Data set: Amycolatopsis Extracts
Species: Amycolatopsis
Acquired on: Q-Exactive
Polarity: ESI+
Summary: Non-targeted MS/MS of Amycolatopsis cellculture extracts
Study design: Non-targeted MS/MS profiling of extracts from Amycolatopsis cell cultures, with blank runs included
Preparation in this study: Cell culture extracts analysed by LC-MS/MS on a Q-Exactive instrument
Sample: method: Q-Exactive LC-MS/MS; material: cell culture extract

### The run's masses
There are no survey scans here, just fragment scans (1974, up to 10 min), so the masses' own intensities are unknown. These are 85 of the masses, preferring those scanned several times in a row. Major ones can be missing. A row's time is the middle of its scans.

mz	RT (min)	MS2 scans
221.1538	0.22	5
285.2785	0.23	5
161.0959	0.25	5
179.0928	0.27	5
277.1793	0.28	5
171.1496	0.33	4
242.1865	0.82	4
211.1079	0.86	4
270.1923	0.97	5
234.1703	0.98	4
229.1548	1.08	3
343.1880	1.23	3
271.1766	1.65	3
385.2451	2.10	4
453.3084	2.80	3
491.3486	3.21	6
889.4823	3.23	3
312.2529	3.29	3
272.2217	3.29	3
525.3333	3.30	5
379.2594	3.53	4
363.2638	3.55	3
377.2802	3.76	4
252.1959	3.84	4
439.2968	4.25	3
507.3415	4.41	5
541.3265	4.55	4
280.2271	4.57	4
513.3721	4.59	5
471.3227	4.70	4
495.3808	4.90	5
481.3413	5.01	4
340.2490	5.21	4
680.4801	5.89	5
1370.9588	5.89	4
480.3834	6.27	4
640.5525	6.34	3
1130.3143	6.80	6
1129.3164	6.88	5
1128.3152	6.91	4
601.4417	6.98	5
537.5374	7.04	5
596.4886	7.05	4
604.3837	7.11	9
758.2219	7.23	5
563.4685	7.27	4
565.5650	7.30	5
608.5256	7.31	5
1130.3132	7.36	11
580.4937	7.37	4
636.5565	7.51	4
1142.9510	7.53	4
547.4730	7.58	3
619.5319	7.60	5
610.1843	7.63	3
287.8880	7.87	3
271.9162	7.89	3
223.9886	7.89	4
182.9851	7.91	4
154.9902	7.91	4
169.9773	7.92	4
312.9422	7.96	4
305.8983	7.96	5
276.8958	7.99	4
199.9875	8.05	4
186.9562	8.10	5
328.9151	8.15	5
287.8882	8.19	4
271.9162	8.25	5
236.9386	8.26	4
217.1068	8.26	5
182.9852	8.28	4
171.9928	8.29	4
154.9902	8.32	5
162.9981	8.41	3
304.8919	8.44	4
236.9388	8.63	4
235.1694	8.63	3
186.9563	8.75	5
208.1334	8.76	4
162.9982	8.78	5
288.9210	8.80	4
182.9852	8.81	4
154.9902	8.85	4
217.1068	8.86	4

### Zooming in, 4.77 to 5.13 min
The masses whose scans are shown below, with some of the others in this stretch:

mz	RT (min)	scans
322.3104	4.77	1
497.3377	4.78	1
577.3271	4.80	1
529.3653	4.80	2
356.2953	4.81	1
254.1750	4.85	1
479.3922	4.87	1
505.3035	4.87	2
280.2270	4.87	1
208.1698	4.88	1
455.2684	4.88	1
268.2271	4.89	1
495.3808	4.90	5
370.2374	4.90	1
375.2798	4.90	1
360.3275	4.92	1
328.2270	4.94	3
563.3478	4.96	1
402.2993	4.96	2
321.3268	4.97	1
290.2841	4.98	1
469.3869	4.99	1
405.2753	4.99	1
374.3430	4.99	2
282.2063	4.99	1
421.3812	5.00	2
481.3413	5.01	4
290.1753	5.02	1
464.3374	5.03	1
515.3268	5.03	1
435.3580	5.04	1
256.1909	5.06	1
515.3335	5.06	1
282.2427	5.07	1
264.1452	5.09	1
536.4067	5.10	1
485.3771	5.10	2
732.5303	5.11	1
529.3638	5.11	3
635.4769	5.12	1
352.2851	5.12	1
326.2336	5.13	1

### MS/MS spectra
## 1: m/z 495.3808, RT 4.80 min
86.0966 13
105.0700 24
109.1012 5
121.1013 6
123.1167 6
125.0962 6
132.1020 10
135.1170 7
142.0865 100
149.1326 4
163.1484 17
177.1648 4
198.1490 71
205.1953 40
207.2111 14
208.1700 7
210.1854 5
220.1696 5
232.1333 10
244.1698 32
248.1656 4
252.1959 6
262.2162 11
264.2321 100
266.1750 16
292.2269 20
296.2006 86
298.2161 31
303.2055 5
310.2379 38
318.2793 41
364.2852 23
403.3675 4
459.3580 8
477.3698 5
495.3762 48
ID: Ion formula probably C28H51N2O5+. (p = 0.58).
Assigned peaks: 86.0966 C5H12N+; 105.0700 C8H9+; 109.1012 C8H13+; 121.1013 C9H13+; 123.1167 C9H15+; 125.0962 C8H13O+; 132.1020 C6H14NO2+; 135.1170 C10H15+; 142.0865 C7H12NO2+; 149.1326 C11H17+; 163.1484 C12H19+; 177.1648 C13H21+; 198.1490 C11H20NO2+; 205.1953 C15H25+; 207.2111 C15H27+; 208.1700 C13H22NO+; 210.1854 C13H24NO+; 220.1696 C14H22NO+; 232.1333 C14H18NO2+; 244.1698 C16H22NO+; 248.1656 C15H22NO2+; 252.1959 C15H26NO2+; 262.2162 C17H28NO+; 264.2321 C17H30NO+; 266.1750 C15H24NO3+; 292.2269 C18H30NO2+; 310.2379 C18H32NO3+; 318.2793 C21H36NO+; 364.2852 C22H38NO3+; 403.3675 C26H47N2O+ (C2H4O4 lost); 459.3580 C28H47N2O3+ (2 H2O lost); 477.3698 C28H49N2O4+ (H2O lost); 495.3762 C28H51N2O5+ (precursor)

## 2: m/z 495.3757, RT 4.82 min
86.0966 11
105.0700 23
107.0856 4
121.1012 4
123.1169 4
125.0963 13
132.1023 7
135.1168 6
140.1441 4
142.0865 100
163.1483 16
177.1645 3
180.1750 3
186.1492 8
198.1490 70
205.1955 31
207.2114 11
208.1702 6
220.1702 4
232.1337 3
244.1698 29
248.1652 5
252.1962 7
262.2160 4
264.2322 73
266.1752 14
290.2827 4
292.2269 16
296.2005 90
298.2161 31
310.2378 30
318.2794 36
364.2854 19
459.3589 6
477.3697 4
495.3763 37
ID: Low-mass fragments fit 163.1483 C12H19+, 142.0865 C7H12NO2+, 135.1168 C10H15+, 132.1023 C6H14NO2+, 125.0963 C8H13O+, 105.0700 C8H9+, 86.0966 C5H12N+.

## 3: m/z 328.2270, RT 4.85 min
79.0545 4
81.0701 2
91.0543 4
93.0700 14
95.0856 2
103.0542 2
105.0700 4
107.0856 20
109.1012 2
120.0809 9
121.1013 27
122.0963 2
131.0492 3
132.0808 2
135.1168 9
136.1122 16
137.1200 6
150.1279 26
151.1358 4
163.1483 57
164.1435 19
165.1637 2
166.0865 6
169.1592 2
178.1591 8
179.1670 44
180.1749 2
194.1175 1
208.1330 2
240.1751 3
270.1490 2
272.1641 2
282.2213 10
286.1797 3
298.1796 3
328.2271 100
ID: Ion formula C21H30NO2+; adduct and structure open. (p = 1.00).
Assigned peaks: 79.0545 C6H7+; 91.0543 C7H7+; 93.0700 C7H9+; 103.0542 C8H7+; 105.0700 C8H9+; 107.0856 C8H11+; 120.0809 C8H10N+; 121.1013 C9H13+; 131.0492 C9H7O+; 132.0808 C9H10N+; 135.1168 C10H15+; 136.1122 C9H14N+; 150.1279 C10H16N+; 163.1483 C12H19+; 164.1435 C11H18N+; 166.0865 C9H12NO2+; 178.1591 C12H20N+; 180.1749 C12H22N+; 240.1751 C17H22N+ (C4H8O2 lost); 282.2213 C20H28N+ (CH2O2 lost); 286.1797 C18H24NO2+ (C3H6 lost); 298.1796 C19H24NO2+ (C2H6 lost); 328.2271 C21H30NO2+ (precursor)

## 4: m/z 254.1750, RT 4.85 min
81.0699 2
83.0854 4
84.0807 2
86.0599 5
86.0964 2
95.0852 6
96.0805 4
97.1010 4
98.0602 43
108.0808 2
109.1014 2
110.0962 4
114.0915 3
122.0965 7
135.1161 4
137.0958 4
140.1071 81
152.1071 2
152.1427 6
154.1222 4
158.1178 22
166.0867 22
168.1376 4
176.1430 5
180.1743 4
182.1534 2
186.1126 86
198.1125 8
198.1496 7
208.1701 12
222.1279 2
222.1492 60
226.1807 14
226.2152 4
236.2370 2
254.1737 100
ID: C14H24NO3+; most likely C14H23NO3 as [M+H]+. No structure assigned. (p = 0.78).
Assigned peaks: 83.0854 C6H11+; 86.0599 C4H8NO+; 95.0852 C7H11+; 96.0805 C6H10N+; 97.1010 C7H13+; 98.0602 C5H8NO+; 110.0962 C7H12N+; 122.0965 C8H12N+; 135.1161 C10H15+; 137.0958 C9H13O+; 140.1071 C8H14NO+; 152.1427 C10H18N+; 154.1222 C9H16NO+; 158.1178 C8H16NO2+ (C6H8O lost); 166.0867 C9H12NO2+ (C5H12O lost); 168.1376 C10H18NO+ (C4H6O2 lost); 176.1430 C12H18N+ (C2H6O3 lost); 180.1743 C12H22N+ (C2H2O3 lost); 186.1126 C9H16NO3+ (C5H8 lost); 198.1125 C10H16NO3+ (C4H8 lost); 198.1496 C11H20NO2+ (C3H4O lost); 208.1701 C13H22NO+ (CH2O2 lost); 222.1492 C13H20NO2+ (CH4O lost); 226.1807 C13H24NO2+ (CO lost); 254.1737 C14H24NO3+ (precursor)

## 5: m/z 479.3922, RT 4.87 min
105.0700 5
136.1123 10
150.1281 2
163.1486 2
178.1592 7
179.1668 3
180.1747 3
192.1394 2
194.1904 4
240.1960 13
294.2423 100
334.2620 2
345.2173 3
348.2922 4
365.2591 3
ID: Low-mass fragments fit 136.1123 C9H14N+, 105.0700 C8H9+.

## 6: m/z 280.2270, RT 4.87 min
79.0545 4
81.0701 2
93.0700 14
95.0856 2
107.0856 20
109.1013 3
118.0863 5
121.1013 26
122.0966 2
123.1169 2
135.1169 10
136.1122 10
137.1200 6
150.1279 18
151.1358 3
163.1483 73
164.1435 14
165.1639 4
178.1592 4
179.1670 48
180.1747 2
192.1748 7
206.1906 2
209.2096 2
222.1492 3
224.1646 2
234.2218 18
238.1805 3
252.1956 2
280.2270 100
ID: Ion formula C17H30NO2+; adduct and structure open. (p = 1.00).
Assigned peaks: 79.0545 C6H7+; 93.0700 C7H9+; 107.0856 C8H11+; 118.0863 C5H12NO2+; 121.1013 C9H13+; 135.1169 C10H15+; 136.1122 C9H14N+; 150.1279 C10H16N+; 163.1483 C12H19+; 164.1435 C11H18N+; 165.1639 C12H21+; 178.1592 C12H20N+; 192.1748 C13H22N+ (C4H8O2 lost); 234.2218 C16H28N+ (CH2O2 lost); 280.2270 C17H30NO2+ (precursor)

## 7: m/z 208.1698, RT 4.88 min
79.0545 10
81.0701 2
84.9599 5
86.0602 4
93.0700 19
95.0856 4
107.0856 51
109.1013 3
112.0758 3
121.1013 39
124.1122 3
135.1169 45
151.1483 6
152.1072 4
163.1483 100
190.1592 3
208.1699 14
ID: Ion formula C13H22NO+; adduct and structure open. (p = 0.99).
Assigned peaks: 79.0545 C6H7+; 93.0700 C7H9+; 95.0856 C7H11+; 107.0856 C8H11+; 121.1013 C9H13+ (C4H9NO lost); 135.1169 C10H15+ (C3H7NO lost); 151.1483 C11H19+ (C2H3NO lost); 163.1483 C12H19+ (CH3NO lost); 208.1699 C13H22NO+ (precursor)

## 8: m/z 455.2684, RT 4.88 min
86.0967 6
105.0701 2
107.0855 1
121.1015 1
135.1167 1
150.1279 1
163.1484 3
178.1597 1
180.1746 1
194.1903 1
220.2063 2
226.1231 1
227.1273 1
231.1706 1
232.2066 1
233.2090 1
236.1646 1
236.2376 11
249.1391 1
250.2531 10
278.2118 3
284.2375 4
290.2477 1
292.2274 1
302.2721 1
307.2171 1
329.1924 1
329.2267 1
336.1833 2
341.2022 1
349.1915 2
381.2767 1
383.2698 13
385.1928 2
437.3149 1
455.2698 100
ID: Formula candidates: C30H35N2O2+ 0.10. Low-mass fragments fit 163.1484 C12H19+, 135.1167 C10H15+, 107.0855 C8H11+, 105.0701 C8H9+, 86.0967 C5H12N+.

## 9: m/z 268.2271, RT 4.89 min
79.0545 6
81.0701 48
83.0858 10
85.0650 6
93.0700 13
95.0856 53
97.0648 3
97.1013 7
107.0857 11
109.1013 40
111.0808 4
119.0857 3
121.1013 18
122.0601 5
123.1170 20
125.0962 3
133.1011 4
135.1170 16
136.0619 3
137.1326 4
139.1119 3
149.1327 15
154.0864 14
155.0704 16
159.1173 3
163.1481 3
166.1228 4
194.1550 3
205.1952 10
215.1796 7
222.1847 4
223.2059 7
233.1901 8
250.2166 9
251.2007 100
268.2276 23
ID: Ion formula C16H30NO2+; adduct and structure open. (p = 0.97).
Assigned peaks: 79.0545 C6H7+; 81.0701 C6H9+; 83.0858 C6H11+; 85.0650 C5H9O+; 93.0700 C7H9+; 95.0856 C7H11+; 97.1013 C7H13+; 107.0857 C8H11+; 109.1013 C8H13+; 111.0808 C7H11O+; 121.1013 C9H13+; 122.0601 C7H8NO+; 123.1170 C9H15+; 135.1170 C10H15+; 137.1326 C10H17+; 149.1327 C11H17+; 154.0864 C8H12NO2+; 166.1228 C10H16NO+; 205.1952 C15H25+ (CH5NO2 lost); 215.1796 C16H23+ (2 H2O + NH3 lost); 222.1847 C14H24NO+ (C2H6O lost); 223.2059 C15H27O+ (CH3NO lost); 233.1901 C16H25O+ (H2O + NH3 lost); 250.2166 C16H28NO+ (H2O lost); 251.2007 C16H27O2+ (NH3 lost); 268.2276 C16H30NO2+ (precursor)

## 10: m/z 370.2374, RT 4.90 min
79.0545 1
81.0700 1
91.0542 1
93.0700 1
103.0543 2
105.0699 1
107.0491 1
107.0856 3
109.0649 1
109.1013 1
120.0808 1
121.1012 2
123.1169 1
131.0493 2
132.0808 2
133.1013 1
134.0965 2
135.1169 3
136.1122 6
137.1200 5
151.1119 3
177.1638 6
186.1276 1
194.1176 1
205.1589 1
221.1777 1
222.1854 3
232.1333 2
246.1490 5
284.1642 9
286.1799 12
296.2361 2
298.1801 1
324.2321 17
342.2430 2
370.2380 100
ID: Ion formula C23H32NO3+; adduct and structure open. (p = 1.00).
Assigned peaks: 79.0545 C6H7+; 81.0700 C6H9+; 91.0542 C7H7+; 93.0700 C7H9+; 103.0543 C8H7+; 105.0699 C8H9+; 107.0491 C7H7O+; 107.0856 C8H11+; 109.0649 C7H9O+; 109.1013 C8H13+; 120.0808 C8H10N+; 121.1012 C9H13+; 123.1169 C9H15+; 131.0493 C9H7O+; 132.0808 C9H10N+; 133.1013 C10H13+; 134.0965 C9H12N+; 135.1169 C10H15+; 136.1122 C9H14N+; 151.1119 C10H15O+; 177.1638 C13H21+; 186.1276 C13H16N+; 194.1176 C11H16NO2+; 205.1589 C14H21O+; 222.1854 C14H24NO+; 232.1333 C14H18NO2+; 246.1490 C15H20NO2+; 284.1642 C18H22NO2+ (C5H10O lost); 286.1799 C18H24NO2+ (C5H8O lost); 296.2361 C21H30N+ (C2H2O3 lost); 298.1801 C19H24NO2+ (C4H8O lost); 324.2321 C22H30NO+ (CH2O2 lost); 342.2430 C22H32NO2+ (CO lost); 370.2380 C23H32NO3+ (precursor)

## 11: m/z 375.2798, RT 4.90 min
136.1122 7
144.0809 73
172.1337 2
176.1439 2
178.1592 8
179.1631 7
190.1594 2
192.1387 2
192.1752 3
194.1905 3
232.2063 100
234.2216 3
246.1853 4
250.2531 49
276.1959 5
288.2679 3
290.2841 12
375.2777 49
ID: Ion formula probably C26H35N2+. (p = 0.82).
Assigned peaks: 136.1122 C9H14N+; 144.0809 C10H10N+; 178.1592 C12H20N+; 232.2063 C16H26N+; 375.2777 C26H35N2+ (precursor)

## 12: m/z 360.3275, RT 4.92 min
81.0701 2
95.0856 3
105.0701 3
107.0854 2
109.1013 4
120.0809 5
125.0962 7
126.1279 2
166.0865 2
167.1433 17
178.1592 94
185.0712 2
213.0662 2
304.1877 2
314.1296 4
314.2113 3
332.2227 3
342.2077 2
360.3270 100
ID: Formula candidates: C24H42NO+ 0.41. Low-mass fragments fit 125.0962 C8H13O+.

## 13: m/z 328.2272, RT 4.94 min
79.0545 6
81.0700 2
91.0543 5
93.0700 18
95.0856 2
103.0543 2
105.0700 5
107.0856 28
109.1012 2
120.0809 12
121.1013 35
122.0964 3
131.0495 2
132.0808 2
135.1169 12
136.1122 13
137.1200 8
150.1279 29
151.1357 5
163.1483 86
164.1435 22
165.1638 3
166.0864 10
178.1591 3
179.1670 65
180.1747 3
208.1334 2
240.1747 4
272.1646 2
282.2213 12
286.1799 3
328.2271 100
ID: Ion formula C21H30NO2+; adduct and structure open. (p = 1.00). Class: Carboxylic acids and derivatives.
Assigned peaks: 79.0545 C6H7+; 91.0543 C7H7+; 93.0700 C7H9+; 105.0700 C8H9+; 107.0856 C8H11+; 120.0809 C8H10N+; 121.1013 C9H13+; 135.1169 C10H15+; 136.1122 C9H14N+; 150.1279 C10H16N+; 163.1483 C12H19+; 164.1435 C11H18N+; 166.0864 C9H12NO2+; 240.1747 C17H22N+ (C4H8O2 lost); 282.2213 C20H28N+ (CH2O2 lost); 328.2271 C21H30NO2+ (precursor)

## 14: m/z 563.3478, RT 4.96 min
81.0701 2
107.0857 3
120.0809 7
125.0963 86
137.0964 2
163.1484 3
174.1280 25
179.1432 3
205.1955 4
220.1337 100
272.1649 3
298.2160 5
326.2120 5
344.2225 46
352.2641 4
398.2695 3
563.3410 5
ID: Ion formula probably C34H47N2O5+. (p = 0.63).
Assigned peaks: 120.0809 C8H10N+; 125.0963 C8H13O+; 174.1280 C12H16N+; 205.1955 C15H25+; 220.1337 C13H18NO2+; 298.2160 C20H28NO+; 326.2120 C21H28NO2+; 344.2225 C21H30NO3+

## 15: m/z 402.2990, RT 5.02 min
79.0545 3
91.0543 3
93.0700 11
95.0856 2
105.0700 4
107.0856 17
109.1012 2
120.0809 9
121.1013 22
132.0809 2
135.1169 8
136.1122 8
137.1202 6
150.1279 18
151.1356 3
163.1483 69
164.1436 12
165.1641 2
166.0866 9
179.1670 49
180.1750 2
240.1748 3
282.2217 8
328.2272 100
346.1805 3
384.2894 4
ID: Ion formula probably C25H40NO3+. (p = 0.78).
Assigned peaks: 93.0700 C7H9+; 107.0856 C8H11+; 120.0809 C8H10N+; 121.1013 C9H13+; 135.1169 C10H15+; 136.1122 C9H14N+; 150.1279 C10H16N+; 163.1483 C12H19+; 164.1436 C11H18N+; 166.0866 C9H12NO2+; 282.2217 C20H28N+; 328.2272 C21H30NO2+ (C4H10O lost); 384.2894 C25H38NO2+ (H2O lost)

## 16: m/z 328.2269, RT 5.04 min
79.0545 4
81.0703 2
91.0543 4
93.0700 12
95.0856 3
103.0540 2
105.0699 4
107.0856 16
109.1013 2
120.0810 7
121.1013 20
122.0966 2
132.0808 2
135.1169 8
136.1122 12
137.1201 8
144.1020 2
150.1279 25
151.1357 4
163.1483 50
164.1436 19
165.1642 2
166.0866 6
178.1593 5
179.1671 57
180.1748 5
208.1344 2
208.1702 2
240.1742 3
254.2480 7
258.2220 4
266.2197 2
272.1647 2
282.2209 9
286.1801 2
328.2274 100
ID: Ion formula C21H30NO2+; adduct and structure open. (p = 1.00).
Assigned peaks: 79.0545 C6H7+; 91.0543 C7H7+; 93.0700 C7H9+; 95.0856 C7H11+; 105.0699 C8H9+; 107.0856 C8H11+; 120.0810 C8H10N+; 121.1013 C9H13+; 132.0808 C9H10N+; 135.1169 C10H15+; 136.1122 C9H14N+; 144.1020 C7H14NO2+; 150.1279 C10H16N+; 163.1483 C12H19+; 164.1436 C11H18N+; 166.0866 C9H12NO2+; 178.1593 C12H20N+; 180.1748 C12H22N+; 240.1742 C17H22N+ (C4H8O2 lost); 258.2220 C18H28N+ (C3H2O2 lost); 282.2209 C20H28N+ (CH2O2 lost); 286.1801 C18H24NO2+ (C3H6 lost); 328.2274 C21H30NO2+ (precursor)

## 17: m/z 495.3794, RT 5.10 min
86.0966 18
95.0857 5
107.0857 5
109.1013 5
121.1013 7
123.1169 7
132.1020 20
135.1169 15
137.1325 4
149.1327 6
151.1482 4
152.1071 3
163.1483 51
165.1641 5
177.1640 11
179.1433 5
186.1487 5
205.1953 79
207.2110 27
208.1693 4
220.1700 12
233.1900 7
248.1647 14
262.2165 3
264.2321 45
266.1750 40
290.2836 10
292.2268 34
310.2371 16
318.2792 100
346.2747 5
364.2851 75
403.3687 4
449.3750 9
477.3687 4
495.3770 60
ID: C28H51N2O5+; most likely C28H50N2O5 as [M+H]+. No structure assigned. (p = 0.88).
Assigned peaks: 86.0966 C5H12N+; 95.0857 C7H11+; 107.0857 C8H11+; 109.1013 C8H13+; 121.1013 C9H13+; 123.1169 C9H15+; 132.1020 C6H14NO2+; 135.1169 C10H15+; 137.1325 C10H17+; 149.1327 C11H17+; 151.1482 C11H19+; 163.1483 C12H19+; 165.1641 C12H21+; 177.1640 C13H21+; 179.1433 C12H19O+; 186.1487 C10H20NO2+; 205.1953 C15H25+; 207.2110 C15H27+; 208.1693 C13H22NO+; 220.1700 C14H22NO+; 233.1900 C16H25O+; 248.1647 C15H22NO2+; 264.2321 C17H30NO+; 266.1750 C15H24NO3+; 290.2836 C20H36N+; 292.2268 C18H30NO2+; 310.2371 C18H32NO3+; 318.2792 C21H36NO+; 346.2747 C22H36NO2+; 364.2851 C22H38NO3+; 449.3750 C27H49N2O3+ (CH2O2 lost); 495.3770 C28H51N2O5+ (precursor)

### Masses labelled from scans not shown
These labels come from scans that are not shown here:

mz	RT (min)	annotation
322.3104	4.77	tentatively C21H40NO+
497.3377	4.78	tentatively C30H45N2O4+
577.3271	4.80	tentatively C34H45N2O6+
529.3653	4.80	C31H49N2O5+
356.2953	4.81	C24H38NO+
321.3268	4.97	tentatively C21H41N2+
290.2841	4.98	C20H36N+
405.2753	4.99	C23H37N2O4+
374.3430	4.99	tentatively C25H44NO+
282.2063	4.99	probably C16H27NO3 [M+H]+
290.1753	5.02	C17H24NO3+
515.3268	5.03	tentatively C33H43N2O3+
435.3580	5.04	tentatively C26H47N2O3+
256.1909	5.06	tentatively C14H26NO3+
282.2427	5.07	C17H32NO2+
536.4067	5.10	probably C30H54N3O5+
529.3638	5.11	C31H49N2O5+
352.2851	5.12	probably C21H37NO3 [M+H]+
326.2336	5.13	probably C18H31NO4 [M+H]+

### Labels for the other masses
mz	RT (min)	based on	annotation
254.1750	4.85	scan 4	probably C14H23NO3 [M+H]+
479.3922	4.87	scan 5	unlabelled
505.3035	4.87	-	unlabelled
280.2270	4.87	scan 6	C17H30NO2+
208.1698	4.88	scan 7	C13H22NO+
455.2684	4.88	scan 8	unlabelled
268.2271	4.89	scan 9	C16H30NO2+
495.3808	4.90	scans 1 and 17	probably C28H50N2O5 [M+H]+
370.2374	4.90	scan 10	C23H32NO3+
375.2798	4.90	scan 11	tentatively C26H35N2+
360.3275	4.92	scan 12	unlabelled
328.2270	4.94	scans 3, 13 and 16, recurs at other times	C21H30NO2+ (perhaps background, or a peak's tail)
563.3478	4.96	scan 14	tentatively C34H47N2O5+
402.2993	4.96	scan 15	tentatively C25H40NO3+
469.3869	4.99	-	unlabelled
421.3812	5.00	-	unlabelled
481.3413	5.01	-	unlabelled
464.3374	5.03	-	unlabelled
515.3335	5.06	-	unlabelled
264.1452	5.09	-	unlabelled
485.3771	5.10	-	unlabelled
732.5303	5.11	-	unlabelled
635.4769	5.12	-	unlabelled